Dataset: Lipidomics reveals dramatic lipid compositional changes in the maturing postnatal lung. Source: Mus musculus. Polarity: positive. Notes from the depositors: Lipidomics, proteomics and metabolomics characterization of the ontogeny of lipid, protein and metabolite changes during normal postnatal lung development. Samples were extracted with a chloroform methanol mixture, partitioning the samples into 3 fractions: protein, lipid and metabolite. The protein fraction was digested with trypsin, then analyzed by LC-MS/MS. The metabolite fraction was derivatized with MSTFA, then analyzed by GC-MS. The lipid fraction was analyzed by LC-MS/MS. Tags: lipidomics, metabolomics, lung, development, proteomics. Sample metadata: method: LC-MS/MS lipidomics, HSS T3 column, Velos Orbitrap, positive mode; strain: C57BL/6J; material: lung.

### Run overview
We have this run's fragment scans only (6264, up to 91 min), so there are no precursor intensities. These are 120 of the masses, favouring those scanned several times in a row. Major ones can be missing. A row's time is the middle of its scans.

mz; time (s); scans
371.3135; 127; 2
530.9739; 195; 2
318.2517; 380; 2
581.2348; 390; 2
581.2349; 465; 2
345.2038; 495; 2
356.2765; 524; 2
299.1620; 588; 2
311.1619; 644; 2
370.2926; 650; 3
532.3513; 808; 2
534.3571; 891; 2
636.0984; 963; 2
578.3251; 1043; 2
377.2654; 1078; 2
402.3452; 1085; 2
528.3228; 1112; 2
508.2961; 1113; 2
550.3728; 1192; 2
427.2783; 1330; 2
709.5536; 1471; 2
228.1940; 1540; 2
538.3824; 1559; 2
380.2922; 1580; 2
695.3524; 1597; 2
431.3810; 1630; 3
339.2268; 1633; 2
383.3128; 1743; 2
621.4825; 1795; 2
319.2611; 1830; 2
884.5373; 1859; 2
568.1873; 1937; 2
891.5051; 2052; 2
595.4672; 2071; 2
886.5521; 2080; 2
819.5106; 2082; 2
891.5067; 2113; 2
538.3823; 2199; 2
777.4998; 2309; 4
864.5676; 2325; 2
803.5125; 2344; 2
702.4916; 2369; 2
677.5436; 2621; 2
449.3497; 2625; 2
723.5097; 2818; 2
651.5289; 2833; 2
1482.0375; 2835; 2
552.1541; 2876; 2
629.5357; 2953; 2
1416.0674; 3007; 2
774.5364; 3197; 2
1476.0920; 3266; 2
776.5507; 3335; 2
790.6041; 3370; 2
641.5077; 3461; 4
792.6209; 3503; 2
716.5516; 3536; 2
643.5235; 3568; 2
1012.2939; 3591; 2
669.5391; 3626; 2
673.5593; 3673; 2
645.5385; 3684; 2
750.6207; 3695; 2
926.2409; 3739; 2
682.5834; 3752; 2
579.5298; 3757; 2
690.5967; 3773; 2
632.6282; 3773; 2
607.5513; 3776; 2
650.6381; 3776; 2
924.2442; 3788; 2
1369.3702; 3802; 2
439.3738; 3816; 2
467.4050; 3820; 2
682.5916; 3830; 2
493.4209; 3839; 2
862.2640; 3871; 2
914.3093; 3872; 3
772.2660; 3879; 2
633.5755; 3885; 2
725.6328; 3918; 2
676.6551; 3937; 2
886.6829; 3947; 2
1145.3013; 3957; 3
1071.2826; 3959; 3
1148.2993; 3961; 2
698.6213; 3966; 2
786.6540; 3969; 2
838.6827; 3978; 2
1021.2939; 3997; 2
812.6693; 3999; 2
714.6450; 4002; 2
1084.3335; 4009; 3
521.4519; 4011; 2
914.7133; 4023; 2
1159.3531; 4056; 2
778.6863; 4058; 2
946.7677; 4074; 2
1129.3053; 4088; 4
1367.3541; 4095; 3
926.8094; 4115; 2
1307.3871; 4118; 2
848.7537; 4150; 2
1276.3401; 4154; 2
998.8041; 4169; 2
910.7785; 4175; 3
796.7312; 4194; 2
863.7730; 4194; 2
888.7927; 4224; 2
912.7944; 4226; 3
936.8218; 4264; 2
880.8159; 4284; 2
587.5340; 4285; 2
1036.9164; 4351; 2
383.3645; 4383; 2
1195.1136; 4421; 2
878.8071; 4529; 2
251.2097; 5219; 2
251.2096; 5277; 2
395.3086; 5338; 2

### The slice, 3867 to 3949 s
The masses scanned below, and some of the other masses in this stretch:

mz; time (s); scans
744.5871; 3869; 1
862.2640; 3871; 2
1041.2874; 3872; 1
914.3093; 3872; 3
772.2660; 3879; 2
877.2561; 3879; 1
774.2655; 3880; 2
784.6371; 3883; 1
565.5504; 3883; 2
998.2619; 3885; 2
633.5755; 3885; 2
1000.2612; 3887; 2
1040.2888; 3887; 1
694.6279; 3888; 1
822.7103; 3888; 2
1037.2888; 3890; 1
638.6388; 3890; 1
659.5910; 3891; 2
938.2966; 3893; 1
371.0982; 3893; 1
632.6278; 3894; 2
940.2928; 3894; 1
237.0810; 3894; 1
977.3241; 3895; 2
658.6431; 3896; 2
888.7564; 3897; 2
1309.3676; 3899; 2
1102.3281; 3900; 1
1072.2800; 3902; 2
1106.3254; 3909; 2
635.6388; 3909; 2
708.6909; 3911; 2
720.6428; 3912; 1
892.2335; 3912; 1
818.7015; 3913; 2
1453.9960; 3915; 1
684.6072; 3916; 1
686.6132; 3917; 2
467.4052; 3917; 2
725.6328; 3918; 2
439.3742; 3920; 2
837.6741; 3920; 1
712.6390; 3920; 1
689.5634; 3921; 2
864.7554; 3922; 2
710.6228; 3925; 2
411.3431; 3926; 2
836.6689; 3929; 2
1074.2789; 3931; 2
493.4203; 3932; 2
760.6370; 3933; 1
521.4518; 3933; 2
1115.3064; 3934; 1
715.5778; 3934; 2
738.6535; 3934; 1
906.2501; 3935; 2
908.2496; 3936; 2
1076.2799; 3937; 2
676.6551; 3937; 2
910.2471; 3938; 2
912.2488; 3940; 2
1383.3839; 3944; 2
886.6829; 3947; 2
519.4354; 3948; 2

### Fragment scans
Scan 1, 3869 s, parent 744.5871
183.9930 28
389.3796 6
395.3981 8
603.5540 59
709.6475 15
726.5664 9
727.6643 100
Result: Best ion formula, uncertain: C42H83NO7P+. This scan alone may not settle the call. Some main peaks are unassigned, so the spectrum may be mixed.

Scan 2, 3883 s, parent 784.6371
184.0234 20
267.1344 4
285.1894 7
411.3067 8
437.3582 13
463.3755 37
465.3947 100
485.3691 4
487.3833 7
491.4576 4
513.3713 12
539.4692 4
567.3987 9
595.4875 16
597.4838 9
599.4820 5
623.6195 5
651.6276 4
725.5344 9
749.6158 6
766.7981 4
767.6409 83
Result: Best ion formula, uncertain: C49H86NO6+. Estimated probability 0.80.
Fragment ions: 184.0234 = C7H6NO5+; 411.3067 = C24H43O5+; 437.3582 = C27H49O4+; 463.3755 = C29H51O4+; 465.3947 = C32H51NO+•; 595.4875 = C36H67O6+; 597.4838 = C39H65O4+; 767.6409 = C49H85NO5+•

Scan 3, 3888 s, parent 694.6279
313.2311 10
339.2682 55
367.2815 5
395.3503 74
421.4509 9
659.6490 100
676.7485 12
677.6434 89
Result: Best ion formula, uncertain: C43H84NO5+. Some main peaks are unassigned, so the spectrum may be mixed.

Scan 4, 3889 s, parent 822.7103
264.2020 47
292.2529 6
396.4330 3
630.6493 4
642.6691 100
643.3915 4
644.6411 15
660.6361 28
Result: Composition C50H96NO7+; not identified further. This scan alone may not settle the call.

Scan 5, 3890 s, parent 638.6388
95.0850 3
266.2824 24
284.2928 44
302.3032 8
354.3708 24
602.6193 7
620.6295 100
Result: Likely the lipid Cer 41:0;O2 (C41H83NO3, [M+H]+). Estimated probability 0.82.
Fragment ions: 266.2824 = C18H36N+; 284.2928 = C18H38NO+; 302.3032 = C18H40NO2+; 354.3708 = C23H48NO+; 602.6193 = C41H80NO+ (2 H2O lost); 620.6295 = C41H82NO2+ (H2O lost)

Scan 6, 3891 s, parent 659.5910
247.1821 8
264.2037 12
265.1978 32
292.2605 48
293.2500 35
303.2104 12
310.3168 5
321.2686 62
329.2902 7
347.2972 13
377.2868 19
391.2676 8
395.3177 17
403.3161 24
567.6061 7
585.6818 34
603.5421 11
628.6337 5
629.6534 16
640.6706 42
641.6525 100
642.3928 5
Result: Best ion formula, uncertain: C43H79O4+. This scan alone may not settle the call. Some main peaks are unassigned, so the spectrum may be mixed.

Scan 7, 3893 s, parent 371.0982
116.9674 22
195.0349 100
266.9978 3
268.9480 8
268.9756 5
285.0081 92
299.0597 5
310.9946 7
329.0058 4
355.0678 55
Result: Reads as siloxane background ion. Estimated probability 0.95.

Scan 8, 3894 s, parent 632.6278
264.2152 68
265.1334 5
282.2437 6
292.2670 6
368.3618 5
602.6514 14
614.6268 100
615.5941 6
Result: Composition C42H82NO2+; not identified further. This scan alone may not settle the call.

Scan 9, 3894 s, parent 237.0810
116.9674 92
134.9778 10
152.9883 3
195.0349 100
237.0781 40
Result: Reads as inorganic or metal-containing ion. Estimated probability 0.93.

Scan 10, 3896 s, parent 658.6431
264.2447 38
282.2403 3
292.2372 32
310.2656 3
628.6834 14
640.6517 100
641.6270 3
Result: Composition C44H84NO2+; not identified further. This scan alone may not settle the call. Some main peaks are unassigned, so the spectrum may be mixed.

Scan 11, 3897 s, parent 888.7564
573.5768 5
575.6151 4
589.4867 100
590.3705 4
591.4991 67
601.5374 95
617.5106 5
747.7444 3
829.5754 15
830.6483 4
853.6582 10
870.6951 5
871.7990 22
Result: Best ion formula, uncertain: C55H102NO7+. Estimated probability 0.57.
Fragment ions: 601.5374 = C36H73O6+; 617.5106 = C39H69O5+

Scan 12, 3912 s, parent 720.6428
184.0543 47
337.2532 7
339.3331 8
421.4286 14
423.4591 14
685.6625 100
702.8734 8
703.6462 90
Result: Best ion formula, uncertain: C45H86NO5+. This scan alone may not settle the call. Some main peaks are unassigned, so the spectrum may be mixed.

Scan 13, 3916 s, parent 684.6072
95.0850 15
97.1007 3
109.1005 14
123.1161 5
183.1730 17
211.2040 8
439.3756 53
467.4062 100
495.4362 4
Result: Level 3: TG 38:0 | C41H78O6 | [M+NH4]+. Only the total of carbons and double bonds is known.
Fragment ions: 95.0850 = C7H11+; 109.1005 = C8H13+; 123.1161 = C9H15+; 183.1730 = C12H23O+; 211.2040 = C14H27O+; 439.3756 = C27H51O4+; 467.4062 = C29H55O4+; 495.4362 = C31H59O4+

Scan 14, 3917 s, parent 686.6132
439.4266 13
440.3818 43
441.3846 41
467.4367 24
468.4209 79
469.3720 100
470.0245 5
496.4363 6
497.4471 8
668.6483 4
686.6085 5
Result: Best ion formula, uncertain: C41H82NO6+. What was isolated is the M+2 isotope of that ion.

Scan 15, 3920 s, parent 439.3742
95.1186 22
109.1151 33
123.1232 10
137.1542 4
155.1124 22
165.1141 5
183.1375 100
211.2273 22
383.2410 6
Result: Best ion formula, uncertain: C27H51O4+.

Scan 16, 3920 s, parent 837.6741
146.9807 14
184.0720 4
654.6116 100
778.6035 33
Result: Likely the lipid SM 42:1;O2 (C47H95N2O6P, [M+Na]+). Estimated probability 0.83.
Fragment ions: 146.9807 = C2H5NaO4P+; 778.6035 = C44H86NNaO6P+ (C3H9N lost)

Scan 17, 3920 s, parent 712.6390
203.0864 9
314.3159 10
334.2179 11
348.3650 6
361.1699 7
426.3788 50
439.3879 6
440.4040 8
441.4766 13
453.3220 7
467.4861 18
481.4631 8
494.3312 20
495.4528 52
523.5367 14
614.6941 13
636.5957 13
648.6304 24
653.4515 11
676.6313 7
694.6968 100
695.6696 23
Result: Best ion formula, uncertain: C43H86NO6+. This scan alone may not settle the call.

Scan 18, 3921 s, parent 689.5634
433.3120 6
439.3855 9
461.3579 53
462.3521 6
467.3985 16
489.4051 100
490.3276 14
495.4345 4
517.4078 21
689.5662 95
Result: Appears at about the same time as scan 13, and together they fit one molecule, C41H78O6, as [M+NH4]+ there and [M+Na]+ here. So this ion is probably C41H78NaO6+.

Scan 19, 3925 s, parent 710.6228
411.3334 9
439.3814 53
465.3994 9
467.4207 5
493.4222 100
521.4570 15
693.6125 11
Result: C43H84NO6+; most likely C43H80O6 as [M+NH4]+. No structure assigned. This scan alone may not settle the call. Estimated probability 0.92.
Fragment ions: 493.4222 = C31H57O4+

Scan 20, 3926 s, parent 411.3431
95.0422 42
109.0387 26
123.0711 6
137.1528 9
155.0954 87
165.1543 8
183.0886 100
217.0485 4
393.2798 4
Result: Composition C25H47O4+; not identified further. This scan alone may not settle the call. Some main peaks are unassigned, so the spectrum may be mixed.

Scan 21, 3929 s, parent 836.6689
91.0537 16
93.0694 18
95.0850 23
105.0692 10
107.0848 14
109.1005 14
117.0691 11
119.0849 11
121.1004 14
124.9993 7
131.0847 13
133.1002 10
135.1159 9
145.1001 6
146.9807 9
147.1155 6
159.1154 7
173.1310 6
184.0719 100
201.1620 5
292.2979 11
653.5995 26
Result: C53H90NO6+ fits the precursor's mass; [M+NH4]+ of C53H86O6. Structure not assigned.
Fragment ions: 91.0537 = C7H7+; 93.0694 = C7H9+; 95.0850 = C7H11+; 105.0692 = C8H9+; 107.0848 = C8H11+; 109.1005 = C8H13+; 117.0691 = C9H9+; 119.0849 = C9H11+; 121.1004 = C9H13+; 131.0847 = C10H11+; 133.1002 = C10H13+; 135.1159 = C10H15+; 145.1001 = C11H13+; 147.1155 = C11H15+; 159.1154 = C12H15+; 173.1310 = C13H17+; 201.1620 = C15H21+; 292.2979 = C20H38N+; 653.5995 = C48H77+

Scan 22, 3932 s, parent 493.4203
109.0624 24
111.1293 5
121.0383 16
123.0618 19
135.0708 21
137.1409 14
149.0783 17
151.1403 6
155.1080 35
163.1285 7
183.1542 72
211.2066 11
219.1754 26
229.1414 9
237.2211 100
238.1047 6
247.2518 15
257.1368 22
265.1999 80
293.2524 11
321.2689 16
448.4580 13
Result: Composition C31H57O4+; not identified further. This scan alone may not settle the call.

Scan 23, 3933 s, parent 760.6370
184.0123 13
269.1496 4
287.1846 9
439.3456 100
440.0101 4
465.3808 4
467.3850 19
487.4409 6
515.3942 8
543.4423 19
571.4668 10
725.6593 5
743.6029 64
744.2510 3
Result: Best ion formula, uncertain: C47H86NO6+. This scan alone may not settle the call.

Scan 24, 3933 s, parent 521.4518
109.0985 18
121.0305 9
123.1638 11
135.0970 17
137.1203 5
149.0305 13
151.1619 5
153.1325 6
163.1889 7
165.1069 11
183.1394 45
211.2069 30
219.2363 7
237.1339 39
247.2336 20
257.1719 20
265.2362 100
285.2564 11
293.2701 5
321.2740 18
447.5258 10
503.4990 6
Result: Composition C33H61O4+; not identified further. This scan alone may not settle the call. Some main peaks are unassigned, so the spectrum may be mixed.

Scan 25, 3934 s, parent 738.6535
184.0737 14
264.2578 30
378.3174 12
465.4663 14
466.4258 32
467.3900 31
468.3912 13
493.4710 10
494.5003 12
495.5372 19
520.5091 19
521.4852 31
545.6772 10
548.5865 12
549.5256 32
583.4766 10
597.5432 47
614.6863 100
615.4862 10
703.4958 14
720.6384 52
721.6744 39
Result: Best ion formula, uncertain: C45H88NO6+.

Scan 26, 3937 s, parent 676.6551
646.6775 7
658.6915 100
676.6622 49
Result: Best ion formula, uncertain: C44H86NO3+. This scan alone may not settle the call. Some main peaks are unassigned, so the spectrum may be mixed.

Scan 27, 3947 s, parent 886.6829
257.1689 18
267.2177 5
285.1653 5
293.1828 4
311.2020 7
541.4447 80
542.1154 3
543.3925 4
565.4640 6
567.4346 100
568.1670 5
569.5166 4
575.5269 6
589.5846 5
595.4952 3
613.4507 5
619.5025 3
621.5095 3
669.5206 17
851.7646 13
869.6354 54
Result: Best ion formula, uncertain: C57H92NO6+. Some main peaks are unassigned, so the spectrum may be mixed.

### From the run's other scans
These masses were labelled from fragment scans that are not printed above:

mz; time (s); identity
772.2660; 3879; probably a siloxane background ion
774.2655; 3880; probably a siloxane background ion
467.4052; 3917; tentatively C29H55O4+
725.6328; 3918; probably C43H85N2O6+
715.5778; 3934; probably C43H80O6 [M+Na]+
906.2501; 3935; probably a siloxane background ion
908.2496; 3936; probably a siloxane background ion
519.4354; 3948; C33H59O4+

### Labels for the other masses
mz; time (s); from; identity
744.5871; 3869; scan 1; tentatively C42H83NO7P+ (the spectrum may be mixed)
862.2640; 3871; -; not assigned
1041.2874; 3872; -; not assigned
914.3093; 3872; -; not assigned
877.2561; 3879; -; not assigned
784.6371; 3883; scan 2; tentatively C49H86NO6+
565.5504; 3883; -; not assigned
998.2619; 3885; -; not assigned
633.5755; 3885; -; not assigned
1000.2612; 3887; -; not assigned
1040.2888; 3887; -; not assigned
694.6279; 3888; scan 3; tentatively C43H84NO5+ (the spectrum may be mixed)
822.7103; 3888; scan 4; probably C50H96NO7+
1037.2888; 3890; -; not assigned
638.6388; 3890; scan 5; likely Cer 41:0;O2, C41H83NO3 [M+H]+
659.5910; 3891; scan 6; tentatively C43H79O4+ (the spectrum may be mixed)
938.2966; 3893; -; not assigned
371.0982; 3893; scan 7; probably a siloxane background ion
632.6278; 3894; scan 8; probably C42H82NO2+
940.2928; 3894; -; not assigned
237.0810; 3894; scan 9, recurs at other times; probably an inorganic or metal-containing ion (perhaps background, or a peak's tail)
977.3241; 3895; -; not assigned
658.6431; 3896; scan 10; probably C44H84NO2+ (the spectrum may be mixed)
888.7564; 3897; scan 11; tentatively C55H102NO7+
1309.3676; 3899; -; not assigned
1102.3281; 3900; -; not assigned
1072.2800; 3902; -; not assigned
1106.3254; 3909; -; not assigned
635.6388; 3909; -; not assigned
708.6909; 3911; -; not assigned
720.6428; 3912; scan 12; tentatively C45H86NO5+ (the spectrum may be mixed)
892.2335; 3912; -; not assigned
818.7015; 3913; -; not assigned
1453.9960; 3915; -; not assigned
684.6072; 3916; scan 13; TG 38:0, C41H78O6 [M+NH4]+
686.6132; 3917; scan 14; perhaps an isotope peak of C41H82NO6+
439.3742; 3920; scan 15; tentatively C27H51O4+
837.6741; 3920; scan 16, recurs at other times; likely SM 42:1;O2, C47H95N2O6P [M+Na]+ (perhaps background, or a peak's tail)
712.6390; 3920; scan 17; tentatively C43H86NO6+
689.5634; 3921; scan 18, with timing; probably [M+Na]+ of the molecule that gives 684.6072 (TG 38:0)
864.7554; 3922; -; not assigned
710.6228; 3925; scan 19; probably C43H80O6 [M+NH4]+
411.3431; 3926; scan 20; probably C25H47O4+ (the spectrum may be mixed)
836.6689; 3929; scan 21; probably C53H86O6 [M+NH4]+
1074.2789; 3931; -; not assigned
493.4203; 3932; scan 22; probably C31H57O4+
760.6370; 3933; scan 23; tentatively C47H86NO6+
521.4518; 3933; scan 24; probably C33H61O4+ (the spectrum may be mixed)
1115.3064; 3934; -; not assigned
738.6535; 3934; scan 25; tentatively C45H88NO6+
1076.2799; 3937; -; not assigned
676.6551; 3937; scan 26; tentatively C44H86NO3+ (the spectrum may be mixed)
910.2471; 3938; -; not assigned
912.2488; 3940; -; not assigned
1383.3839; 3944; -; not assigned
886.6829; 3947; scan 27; tentatively C57H92NO6+ (the spectrum may be mixed)

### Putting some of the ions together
- At 3916 s, 2 masses probably come from one molecule, TG 38:0 (C41H78O6): 684.6072 [M+NH4]+ and 689.5634 [M+Na]+.